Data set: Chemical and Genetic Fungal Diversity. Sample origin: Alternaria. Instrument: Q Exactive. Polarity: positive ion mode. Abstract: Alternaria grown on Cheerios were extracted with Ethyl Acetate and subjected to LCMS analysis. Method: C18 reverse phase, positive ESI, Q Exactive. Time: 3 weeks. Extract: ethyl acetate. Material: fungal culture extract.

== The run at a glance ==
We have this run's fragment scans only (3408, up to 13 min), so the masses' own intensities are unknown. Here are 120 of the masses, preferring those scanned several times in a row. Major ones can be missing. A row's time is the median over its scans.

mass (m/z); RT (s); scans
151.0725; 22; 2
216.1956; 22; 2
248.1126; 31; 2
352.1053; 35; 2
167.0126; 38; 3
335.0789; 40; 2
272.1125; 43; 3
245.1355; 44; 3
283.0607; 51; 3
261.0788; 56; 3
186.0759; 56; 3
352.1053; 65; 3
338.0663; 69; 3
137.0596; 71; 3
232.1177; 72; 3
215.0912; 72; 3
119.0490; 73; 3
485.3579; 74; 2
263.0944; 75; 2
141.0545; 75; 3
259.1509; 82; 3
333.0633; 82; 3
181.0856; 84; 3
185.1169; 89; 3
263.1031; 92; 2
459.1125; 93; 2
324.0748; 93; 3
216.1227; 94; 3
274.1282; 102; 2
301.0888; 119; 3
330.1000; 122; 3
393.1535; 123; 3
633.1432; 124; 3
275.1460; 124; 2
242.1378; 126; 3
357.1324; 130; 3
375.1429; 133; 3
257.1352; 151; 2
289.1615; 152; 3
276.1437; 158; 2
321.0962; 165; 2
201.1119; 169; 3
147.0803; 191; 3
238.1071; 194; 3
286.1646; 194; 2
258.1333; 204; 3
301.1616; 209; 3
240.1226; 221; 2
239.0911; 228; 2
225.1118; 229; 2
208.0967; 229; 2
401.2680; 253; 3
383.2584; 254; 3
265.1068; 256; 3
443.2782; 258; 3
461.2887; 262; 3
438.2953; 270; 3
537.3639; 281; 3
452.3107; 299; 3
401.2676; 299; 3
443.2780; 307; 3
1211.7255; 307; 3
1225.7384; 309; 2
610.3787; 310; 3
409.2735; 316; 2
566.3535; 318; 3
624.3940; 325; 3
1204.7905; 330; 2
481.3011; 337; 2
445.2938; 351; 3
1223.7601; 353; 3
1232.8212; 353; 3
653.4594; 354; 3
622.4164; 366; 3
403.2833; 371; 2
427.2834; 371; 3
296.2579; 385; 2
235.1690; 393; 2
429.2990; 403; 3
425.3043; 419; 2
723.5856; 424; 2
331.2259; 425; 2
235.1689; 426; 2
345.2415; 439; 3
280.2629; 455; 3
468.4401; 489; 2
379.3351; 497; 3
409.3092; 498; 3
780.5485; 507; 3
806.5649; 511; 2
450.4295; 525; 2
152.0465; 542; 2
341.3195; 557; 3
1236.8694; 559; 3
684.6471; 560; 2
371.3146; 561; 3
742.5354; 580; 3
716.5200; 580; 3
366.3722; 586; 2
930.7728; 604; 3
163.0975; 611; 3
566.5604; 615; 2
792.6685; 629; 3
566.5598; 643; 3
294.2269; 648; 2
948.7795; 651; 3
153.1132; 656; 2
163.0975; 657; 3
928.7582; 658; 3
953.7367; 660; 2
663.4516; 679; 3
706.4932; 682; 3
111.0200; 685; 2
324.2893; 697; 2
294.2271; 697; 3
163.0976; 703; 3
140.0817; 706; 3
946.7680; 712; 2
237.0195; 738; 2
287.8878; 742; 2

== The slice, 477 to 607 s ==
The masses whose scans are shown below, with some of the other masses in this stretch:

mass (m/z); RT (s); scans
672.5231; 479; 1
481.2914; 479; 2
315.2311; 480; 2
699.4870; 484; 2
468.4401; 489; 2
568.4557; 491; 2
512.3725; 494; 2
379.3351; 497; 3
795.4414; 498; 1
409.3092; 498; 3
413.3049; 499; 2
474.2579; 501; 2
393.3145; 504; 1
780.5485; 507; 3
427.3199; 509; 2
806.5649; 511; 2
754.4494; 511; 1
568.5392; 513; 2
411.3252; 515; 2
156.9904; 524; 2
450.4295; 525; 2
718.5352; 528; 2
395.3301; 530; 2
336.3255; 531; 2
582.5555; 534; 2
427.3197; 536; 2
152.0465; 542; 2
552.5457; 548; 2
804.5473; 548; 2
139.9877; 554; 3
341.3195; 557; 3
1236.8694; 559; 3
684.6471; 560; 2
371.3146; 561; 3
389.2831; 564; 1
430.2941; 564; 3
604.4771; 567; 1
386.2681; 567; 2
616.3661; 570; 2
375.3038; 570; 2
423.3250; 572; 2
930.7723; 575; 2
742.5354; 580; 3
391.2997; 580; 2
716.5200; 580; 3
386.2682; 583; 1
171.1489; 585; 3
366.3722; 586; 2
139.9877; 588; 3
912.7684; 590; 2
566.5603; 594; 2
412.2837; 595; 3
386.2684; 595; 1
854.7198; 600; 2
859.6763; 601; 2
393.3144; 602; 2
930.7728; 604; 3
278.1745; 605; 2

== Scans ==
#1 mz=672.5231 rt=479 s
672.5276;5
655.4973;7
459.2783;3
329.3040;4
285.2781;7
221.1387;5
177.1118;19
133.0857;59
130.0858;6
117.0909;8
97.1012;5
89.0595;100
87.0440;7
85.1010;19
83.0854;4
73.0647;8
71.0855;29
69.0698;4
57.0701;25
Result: Tentatively CCCCCCCCCCCCCCOCCOCCOCCOCCOCCOCCOCCOCCOCCOCCO or a related isomer (C34H70O11, [M+NH4]+). (p = 0.59).
Peak formulas, by exact mass: 672.5276 C34H74NO11+ precursor | 655.4973 C34H71O11+ (loss of NH3) | 329.3040 C20H41O3+ | 285.2781 C18H37O2+ | 221.1387 C10H21O5+ | 177.1118 C8H17O4+ | 133.0857 C6H13O3+ | 117.0909 C6H13O2+ | 97.1012 C7H13+ | 89.0595 C4H9O2+ | 87.0440 C4H7O2+ | 85.1010 C6H13+ | 83.0854 C6H11+ | 73.0647 C4H9O+ | 71.0855 C5H11+ | 69.0698 C5H9+ | 57.0701 C4H9+

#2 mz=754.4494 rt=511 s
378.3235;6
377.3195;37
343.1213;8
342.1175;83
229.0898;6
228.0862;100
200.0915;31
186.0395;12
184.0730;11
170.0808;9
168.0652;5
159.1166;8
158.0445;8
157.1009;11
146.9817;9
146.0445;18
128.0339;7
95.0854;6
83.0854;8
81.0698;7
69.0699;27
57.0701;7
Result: By mass alone: 170.0808 C8H12NO3+, 168.0652 C8H10NO3+, 159.1166 C12H15+, 158.0445 C6H8NO4+, 157.1009 C12H13+, 146.0445 C5H8NO4+, 128.0339 C5H6NO3+, 95.0854 C7H11+, 83.0854 C6H11+, 81.0698 C6H9+, 69.0699 C5H9+, 57.0701 C4H9+. Candidate ion formulas, none certain: C43H64NO10+ 0.11. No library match.

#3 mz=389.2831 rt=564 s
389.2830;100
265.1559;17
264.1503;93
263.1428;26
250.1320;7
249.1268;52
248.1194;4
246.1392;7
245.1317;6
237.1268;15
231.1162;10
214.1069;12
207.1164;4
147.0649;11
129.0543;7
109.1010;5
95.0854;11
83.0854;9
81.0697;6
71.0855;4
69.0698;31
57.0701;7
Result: Ion formula probably C28H37O+. This ion alone may not settle the call. (p = 0.63).
Peak formulas, by exact mass: 389.2830 C28H37O+ precursor | 264.1503 C19H20O+• | 263.1428 C19H19O+ | 249.1268 C18H17O+ | 245.1317 C19H17+ | 237.1268 C17H17O+ | 231.1162 C18H15+ | 207.1164 C16H15+ | 109.1010 C8H13+ | 95.0854 C7H11+ | 83.0854 C6H11+ | 81.0697 C6H9+ | 71.0855 C5H11+ | 69.0698 C5H9+ | 57.0701 C4H9+

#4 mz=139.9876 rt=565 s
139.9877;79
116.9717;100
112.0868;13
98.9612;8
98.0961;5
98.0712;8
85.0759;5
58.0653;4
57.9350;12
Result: No confident formula. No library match.

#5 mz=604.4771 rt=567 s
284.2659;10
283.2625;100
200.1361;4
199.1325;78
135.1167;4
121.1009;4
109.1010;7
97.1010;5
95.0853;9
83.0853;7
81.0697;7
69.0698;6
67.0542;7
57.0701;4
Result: Ion formula probably C33H66NO8+. (p = 0.65).
Peak formulas, by exact mass: 283.2625 C18H35O2+ | 199.1325 C11H19O3+ | 121.1009 C9H13+ | 109.1010 C8H13+ | 97.1010 C7H13+ | 95.0853 C7H11+ | 83.0853 C6H11+ | 81.0697 C6H9+ | 69.0698 C5H9+ | 67.0542 C5H7+
Candidates for C33H62O8 [M+NH4]+, with the chance of each: PM-toxin B, CCCCCC(O)CC(=O)CCCCCC(O)CC(=O)CCCCCC(O)CC(=O)CCCCCC(O)CC(C)O 48% | other 52%

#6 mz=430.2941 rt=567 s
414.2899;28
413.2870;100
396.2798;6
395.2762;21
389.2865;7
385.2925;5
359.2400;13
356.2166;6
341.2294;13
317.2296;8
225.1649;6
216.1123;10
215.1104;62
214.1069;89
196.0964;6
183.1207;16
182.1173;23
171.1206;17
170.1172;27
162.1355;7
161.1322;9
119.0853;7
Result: Ion formula probably C26H40NO4+. Much of the strong signal is not assigned to this ion.

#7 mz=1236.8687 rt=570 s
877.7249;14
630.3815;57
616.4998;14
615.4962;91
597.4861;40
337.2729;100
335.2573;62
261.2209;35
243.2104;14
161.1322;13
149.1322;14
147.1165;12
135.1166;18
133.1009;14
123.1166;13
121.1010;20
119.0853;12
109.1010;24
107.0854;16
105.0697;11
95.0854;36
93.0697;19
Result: By mass alone: 161.1322 C12H17+, 149.1322 C11H17+, 147.1165 C11H15+, 135.1166 C10H15+, 133.1009 C10H13+, 123.1166 C9H15+, 121.1010 C9H13+, 119.0853 C9H11+, 109.1010 C8H13+, 107.0854 C8H11+, 105.0697 C8H9+, 95.0854 C7H11+, 93.0697 C7H9+. No confident formula. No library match.

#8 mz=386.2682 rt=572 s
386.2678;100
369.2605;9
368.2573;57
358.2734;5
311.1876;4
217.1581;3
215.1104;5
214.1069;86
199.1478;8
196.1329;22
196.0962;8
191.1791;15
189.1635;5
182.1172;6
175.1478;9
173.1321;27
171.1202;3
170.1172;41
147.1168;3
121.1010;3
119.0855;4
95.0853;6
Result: C24H36NO3+; most likely C24H35NO3 as [M+H]+. No structure assigned. (p = 0.92).
Peak formulas, by exact mass: 386.2678 C24H36NO3+ precursor | 368.2573 C24H34NO2+ (loss of H2O) | 358.2734 C23H36NO2+ (loss of CO) | 199.1478 C15H19+ | 196.1329 C11H18NO2+ | 196.0962 C10H14NO3+ | 191.1791 C14H23+ | 189.1635 C14H21+ | 182.1172 C10H16NO2+ | 175.1478 C13H19+ | 173.1321 C13H17+ | 170.1172 C9H16NO2+ | 119.0855 C9H11+ | 95.0853 C7H11+

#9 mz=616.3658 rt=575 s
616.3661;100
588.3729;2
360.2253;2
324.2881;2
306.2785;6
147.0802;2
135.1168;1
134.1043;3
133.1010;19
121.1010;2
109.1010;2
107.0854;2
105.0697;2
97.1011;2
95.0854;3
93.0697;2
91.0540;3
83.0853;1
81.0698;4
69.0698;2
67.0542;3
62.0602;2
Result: C30H51N5NaO7+; most likely C30H51N5O7 as [M+Na]+. No structure assigned. (p = 0.84). Likely class: Peptidomimetics. This ion alone may not settle the call.
Peak formulas, by exact mass: 616.3661 C30H51N5NaO7+ precursor | 588.3729 C29H51N5NaO6+ (loss of CO) | 360.2253 C18H31N3NaO3+ | 306.2785 C20H36NO+ | 147.0802 C10H11O+ | 135.1168 C10H15+ | 133.1010 C10H13+ | 121.1010 C9H13+ | 109.1010 C8H13+ | 107.0854 C8H11+ | 105.0697 C8H9+ | 97.1011 C7H13+ | 95.0854 C7H11+ | 93.0697 C7H9+ | 91.0540 C7H7+ | 83.0853 C6H11+ | 81.0698 C6H9+ | 69.0698 C5H9+ | 67.0542 C5H7+ | 62.0602 C2H8NO+

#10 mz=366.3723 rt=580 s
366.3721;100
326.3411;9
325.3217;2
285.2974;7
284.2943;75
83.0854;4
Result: Tentatively N-cyclohexyloctadecanamide, CCCCCCCCCCCCCCCCCC(=O)NC1CCCCC1 or a related isomer (C24H47NO, [M+H]+). (p = 0.64).
Peak formulas, by exact mass: 366.3721 C24H48NO+ precursor | 326.3411 C21H44NO+ (loss of C3H4) | 284.2943 C18H38NO+ (loss of C6H10) | 83.0854 C6H11+

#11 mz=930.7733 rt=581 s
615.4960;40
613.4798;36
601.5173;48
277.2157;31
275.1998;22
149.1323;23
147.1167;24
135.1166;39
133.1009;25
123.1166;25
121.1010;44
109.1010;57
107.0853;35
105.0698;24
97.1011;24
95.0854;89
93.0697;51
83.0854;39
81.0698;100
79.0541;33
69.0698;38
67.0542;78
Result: C57H104NO8+; most likely C57H100O8 as [M+NH4]+. No structure assigned. (p = 0.87).
Peak formulas, by exact mass: 615.4960 C39H67O5+ | 613.4798 C39H65O5+ | 601.5173 C39H69O4+ | 277.2157 C18H29O2+ | 275.1998 C18H27O2+ | 149.1323 C11H17+ | 147.1167 C11H15+ | 135.1166 C10H15+ | 133.1009 C10H13+ | 123.1166 C9H15+ | 121.1010 C9H13+ | 109.1010 C8H13+ | 107.0853 C8H11+ | 105.0698 C8H9+ | 97.1011 C7H13+ | 95.0854 C7H11+ | 93.0697 C7H9+ | 83.0854 C6H11+ | 81.0698 C6H9+ | 79.0541 C6H7+ | 69.0698 C5H9+ | 67.0542 C5H7+

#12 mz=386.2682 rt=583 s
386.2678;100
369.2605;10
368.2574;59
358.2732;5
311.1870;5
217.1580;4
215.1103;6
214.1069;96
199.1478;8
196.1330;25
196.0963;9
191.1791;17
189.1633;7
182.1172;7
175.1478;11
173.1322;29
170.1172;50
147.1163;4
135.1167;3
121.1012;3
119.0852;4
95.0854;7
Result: C24H36NO3+; most likely C24H35NO3 as [M+H]+. No structure assigned. (p = 0.92).
Peak formulas, by exact mass: 386.2678 C24H36NO3+ precursor | 368.2574 C24H34NO2+ (loss of H2O) | 358.2732 C23H36NO2+ (loss of CO) | 217.1580 C15H21O+ | 199.1478 C15H19+ | 196.1330 C11H18NO2+ | 196.0963 C10H14NO3+ | 191.1791 C14H23+ | 189.1633 C14H21+ | 182.1172 C10H16NO2+ | 175.1478 C13H19+ | 173.1322 C13H17+ | 170.1172 C9H16NO2+ | 147.1163 C11H15+ | 119.0852 C9H11+ | 95.0854 C7H11+

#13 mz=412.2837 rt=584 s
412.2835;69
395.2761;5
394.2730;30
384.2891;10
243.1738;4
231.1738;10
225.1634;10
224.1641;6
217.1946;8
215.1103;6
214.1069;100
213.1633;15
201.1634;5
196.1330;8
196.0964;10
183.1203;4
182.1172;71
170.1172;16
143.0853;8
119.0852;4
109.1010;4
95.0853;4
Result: Composition C26H38NO3+; not identified further. (p = 0.99).
Peak formulas, by exact mass: 412.2835 C26H38NO3+ precursor | 394.2730 C26H36NO2+ (loss of H2O) | 384.2891 C25H38NO2+ (loss of CO) | 231.1738 C16H23O+ | 225.1634 C17H21+ | 224.1641 C13H22NO2+ | 217.1946 C16H25+ | 213.1633 C16H21+ | 201.1634 C15H21+ | 196.1330 C11H18NO2+ | 196.0964 C10H14NO3+ | 182.1172 C10H16NO2+ | 170.1172 C9H16NO2+ | 143.0853 C11H11+ | 119.0852 C9H11+

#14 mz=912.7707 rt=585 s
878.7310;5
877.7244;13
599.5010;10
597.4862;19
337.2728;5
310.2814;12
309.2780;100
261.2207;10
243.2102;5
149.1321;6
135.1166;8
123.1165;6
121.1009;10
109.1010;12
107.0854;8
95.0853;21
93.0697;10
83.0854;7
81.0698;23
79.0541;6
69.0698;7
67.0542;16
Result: By mass alone: 149.1321 C11H17+, 135.1166 C10H15+, 123.1165 C9H15+, 121.1009 C9H13+, 109.1010 C8H13+, 107.0854 C8H11+, 95.0853 C7H11+, 93.0697 C7H9+, 83.0854 C6H11+, 81.0698 C6H9+, 79.0541 C6H7+, 69.0698 C5H9+, 67.0542 C5H7+. No confident formula. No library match.

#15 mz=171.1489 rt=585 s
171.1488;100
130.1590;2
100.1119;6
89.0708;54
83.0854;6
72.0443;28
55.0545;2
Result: C9H19N2O+; most likely C9H18N2O as [M+H]+. No structure assigned. (p = 0.89).
Peak formulas, by exact mass: 171.1488 C9H19N2O+ precursor | 100.1119 C6H14N+ (loss of C3H5NO) | 89.0708 C3H9N2O+ (loss of C6H10) | 83.0854 C6H11+ (loss of C3H8N2O) | 72.0443 C3H6NO+ (loss of C6H13N)
Candidates for C9H18N2O [M+H]+, with the chance of each: 3-Cyclohexyl-1,1-dimethylurea, CN(C)C(=O)NC1CCCCC1 28% | other 72%

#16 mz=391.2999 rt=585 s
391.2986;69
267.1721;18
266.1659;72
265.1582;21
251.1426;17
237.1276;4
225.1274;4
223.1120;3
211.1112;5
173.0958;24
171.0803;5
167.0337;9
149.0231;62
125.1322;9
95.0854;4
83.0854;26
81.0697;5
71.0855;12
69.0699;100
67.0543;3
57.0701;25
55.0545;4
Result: By mass alone: 125.1322 C9H17+, 83.0854 C6H11+, 71.0855 C5H11+, 69.0699 C5H9+, 57.0701 C4H9+. No confident formula. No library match.

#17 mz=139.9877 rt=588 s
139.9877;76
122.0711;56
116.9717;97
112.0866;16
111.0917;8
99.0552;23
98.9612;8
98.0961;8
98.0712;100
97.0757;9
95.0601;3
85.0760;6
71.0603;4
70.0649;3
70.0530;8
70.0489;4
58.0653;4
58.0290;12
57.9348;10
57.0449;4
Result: No confident formula. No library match.

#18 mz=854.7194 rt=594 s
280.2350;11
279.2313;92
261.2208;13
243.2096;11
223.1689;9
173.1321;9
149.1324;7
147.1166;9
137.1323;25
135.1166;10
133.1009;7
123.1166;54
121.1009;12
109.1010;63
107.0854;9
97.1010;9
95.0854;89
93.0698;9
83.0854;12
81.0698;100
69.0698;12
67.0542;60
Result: By mass alone: 173.1321 C13H17+, 149.1324 C11H17+, 147.1166 C11H15+, 137.1323 C10H17+, 135.1166 C10H15+, 133.1009 C10H13+, 123.1166 C9H15+, 121.1009 C9H13+, 109.1010 C8H13+, 107.0854 C8H11+, 97.1010 C7H13+, 95.0854 C7H11+, 93.0698 C7H9+, 83.0854 C6H11+, 81.0698 C6H9+, 69.0698 C5H9+, 67.0542 C5H7+. No confident formula. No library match. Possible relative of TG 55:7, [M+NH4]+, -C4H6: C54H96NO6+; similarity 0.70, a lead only.

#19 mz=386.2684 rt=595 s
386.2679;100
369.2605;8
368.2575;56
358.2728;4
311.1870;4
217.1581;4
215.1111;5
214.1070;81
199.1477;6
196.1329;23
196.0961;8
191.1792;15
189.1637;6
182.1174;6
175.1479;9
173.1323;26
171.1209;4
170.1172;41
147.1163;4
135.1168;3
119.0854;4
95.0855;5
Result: C24H36NO3+; most likely C24H35NO3 as [M+H]+. No structure assigned. (p = 0.92).
Peak formulas, by exact mass: 386.2679 C24H36NO3+ precursor | 368.2575 C24H34NO2+ (loss of H2O) | 358.2728 C23H36NO2+ (loss of CO) | 217.1581 C15H21O+ | 199.1477 C15H19+ | 196.1329 C11H18NO2+ | 196.0961 C10H14NO3+ | 191.1792 C14H23+ | 189.1637 C14H21+ | 182.1174 C10H16NO2+ | 175.1479 C13H19+ | 173.1323 C13H17+ | 170.1172 C9H16NO2+ | 147.1163 C11H15+ | 119.0854 C9H11+ | 95.0855 C7H11+

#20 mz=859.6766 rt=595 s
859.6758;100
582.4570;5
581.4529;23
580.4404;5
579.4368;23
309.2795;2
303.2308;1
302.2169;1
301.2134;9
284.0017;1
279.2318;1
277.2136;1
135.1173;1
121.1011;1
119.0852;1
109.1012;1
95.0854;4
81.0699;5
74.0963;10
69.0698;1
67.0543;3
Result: Ion formula probably C54H92NaO6+. (p = 0.61).
Peak formulas, by exact mass: 859.6758 C54H92NaO6+ precursor | 581.4529 C36H62NaO4+ | 579.4368 C36H60NaO4+ | 303.2308 C20H31O2+ | 301.2134 C18H30NaO2+ | 279.2318 C18H31O2+ | 121.1011 C9H13+ | 109.1012 C8H13+ | 95.0854 C7H11+ | 81.0699 C6H9+ | 69.0698 C5H9+ | 67.0543 C5H7+

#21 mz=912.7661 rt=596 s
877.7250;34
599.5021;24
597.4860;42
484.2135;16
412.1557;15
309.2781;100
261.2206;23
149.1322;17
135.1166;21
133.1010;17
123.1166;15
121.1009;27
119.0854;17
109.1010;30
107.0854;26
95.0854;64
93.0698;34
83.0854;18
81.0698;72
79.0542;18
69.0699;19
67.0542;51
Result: Ion formula probably C57H102NO7+.
Peak formulas, by exact mass: 877.7250 C57H97O6+ (loss of H2O + NH3) | 599.5021 C39H67O4+ | 597.4860 C39H65O4+ | 309.2781 C20H37O2+ | 261.2206 C18H29O+ | 149.1322 C11H17+ | 135.1166 C10H15+ | 133.1010 C10H13+ | 123.1166 C9H15+ | 121.1009 C9H13+ | 119.0854 C9H11+ | 109.1010 C8H13+ | 107.0854 C8H11+ | 95.0854 C7H11+ | 93.0698 C7H9+ | 83.0854 C6H11+ | 81.0698 C6H9+ | 79.0542 C6H7+ | 69.0699 C5H9+ | 67.0542 C5H7+

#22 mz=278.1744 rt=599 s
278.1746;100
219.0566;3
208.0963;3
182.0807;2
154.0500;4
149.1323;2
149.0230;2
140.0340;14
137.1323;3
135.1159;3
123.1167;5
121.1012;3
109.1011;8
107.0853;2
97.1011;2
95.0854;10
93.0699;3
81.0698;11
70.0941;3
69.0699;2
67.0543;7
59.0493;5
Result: C16H24NO3+; most likely C16H23NO3 as [M+H]+. No structure assigned. (p = 0.87).
Peak formulas, by exact mass: 278.1746 C16H24NO3+ precursor | 208.0963 C11H14NO3+ (loss of C5H10) | 182.0807 C9H12NO3+ (loss of C7H12) | 154.0500 C7H8NO3+ | 149.1323 C11H17+ | 149.0230 C8H5O3+ | 140.0340 C6H6NO3+ | 137.1323 C10H17+ | 135.1159 C10H15+ | 123.1167 C9H15+ | 121.1012 C9H13+ | 109.1011 C8H13+ | 107.0853 C8H11+ | 97.1011 C7H13+ | 95.0854 C7H11+ | 93.0699 C7H9+ | 81.0698 C6H9+ | 69.0699 C5H9+ | 67.0543 C5H7+ | 59.0493 C3H7O+
Candidates for C16H23NO3 [M+H]+, with the chance of each: Cordypyridone B, C=CC1(C)CC(C)CC(C)C1c1c(O)ccn(O)c1=O 33% | CC1CC(C)C2c3c(ccn(O)c3=O)OC(C)C2(C)C1 16% | C=CCC1CC(C)CC(C)C1c1c(O)ccn(O)c1=O 12% | Hypocrellutin A, CC1CC(C)C2c3c(ccn(O)c3=O)OC(C)(C1)C2C 10% | other 29%

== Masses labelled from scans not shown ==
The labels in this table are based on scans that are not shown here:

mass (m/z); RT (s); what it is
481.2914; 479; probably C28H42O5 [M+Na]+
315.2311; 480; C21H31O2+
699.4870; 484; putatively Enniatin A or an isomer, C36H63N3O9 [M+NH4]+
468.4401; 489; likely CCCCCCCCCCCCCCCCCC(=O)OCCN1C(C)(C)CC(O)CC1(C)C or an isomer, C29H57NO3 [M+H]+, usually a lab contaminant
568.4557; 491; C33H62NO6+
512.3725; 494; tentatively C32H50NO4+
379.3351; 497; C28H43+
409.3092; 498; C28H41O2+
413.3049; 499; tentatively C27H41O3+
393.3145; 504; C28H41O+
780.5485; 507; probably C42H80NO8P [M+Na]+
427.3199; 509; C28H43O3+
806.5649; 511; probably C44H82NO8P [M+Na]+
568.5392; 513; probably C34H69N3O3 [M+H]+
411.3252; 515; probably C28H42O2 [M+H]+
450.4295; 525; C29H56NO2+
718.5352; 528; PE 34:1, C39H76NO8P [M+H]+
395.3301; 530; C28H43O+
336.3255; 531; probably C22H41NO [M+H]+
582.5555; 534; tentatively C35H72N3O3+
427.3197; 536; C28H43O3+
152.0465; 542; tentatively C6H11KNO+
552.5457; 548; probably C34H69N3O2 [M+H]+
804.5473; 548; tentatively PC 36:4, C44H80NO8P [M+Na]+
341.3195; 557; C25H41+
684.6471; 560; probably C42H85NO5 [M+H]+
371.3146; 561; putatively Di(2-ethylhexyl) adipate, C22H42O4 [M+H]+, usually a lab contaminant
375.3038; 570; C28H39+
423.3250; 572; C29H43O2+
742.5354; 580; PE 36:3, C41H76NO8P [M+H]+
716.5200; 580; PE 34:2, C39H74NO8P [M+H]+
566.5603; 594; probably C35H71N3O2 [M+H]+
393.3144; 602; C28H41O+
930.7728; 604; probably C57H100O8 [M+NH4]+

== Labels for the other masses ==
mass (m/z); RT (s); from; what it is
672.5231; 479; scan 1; tentatively CCCCCCCCCCCCCCOCCOCCOCCOCCOCCOCCOCCOCCOCCOCCO or an isomer, C34H70O11 [M+NH4]+, usually a lab contaminant
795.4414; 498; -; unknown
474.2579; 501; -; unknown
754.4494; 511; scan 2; unknown
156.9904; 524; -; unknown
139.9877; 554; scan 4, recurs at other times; unknown (perhaps background, or a peak's tail)
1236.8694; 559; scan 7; unknown
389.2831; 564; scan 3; tentatively C28H37O+
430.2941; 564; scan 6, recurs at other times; tentatively C26H40NO4+ (the spectrum may be mixed) (perhaps background, or a peak's tail)
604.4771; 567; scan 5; tentatively C33H66NO8+
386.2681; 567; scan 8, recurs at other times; probably C24H35NO3 [M+H]+ (perhaps background, or a peak's tail)
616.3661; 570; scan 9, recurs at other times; probably C30H51N5O7 [M+Na]+ (perhaps background, or a peak's tail)
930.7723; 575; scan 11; probably C57H100O8 [M+NH4]+
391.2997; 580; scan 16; unknown
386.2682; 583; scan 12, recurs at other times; probably C24H35NO3 [M+H]+ (perhaps background, or a peak's tail)
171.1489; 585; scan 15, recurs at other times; probably C9H18N2O [M+H]+ (perhaps background, or a peak's tail)
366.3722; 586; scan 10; tentatively N-cyclohexyloctadecanamide or an isomer, C24H47NO [M+H]+, usually a lab contaminant
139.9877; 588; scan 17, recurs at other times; unknown (perhaps background, or a peak's tail)
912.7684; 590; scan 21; tentatively C57H102NO7+
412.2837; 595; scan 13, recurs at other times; C26H38NO3+ (perhaps background, or a peak's tail)
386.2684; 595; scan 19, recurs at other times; probably C24H35NO3 [M+H]+ (perhaps background, or a peak's tail)
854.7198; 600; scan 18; unknown
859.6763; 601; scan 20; tentatively C54H92NaO6+
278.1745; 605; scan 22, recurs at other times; probably C16H23NO3 [M+H]+ (perhaps background, or a peak's tail)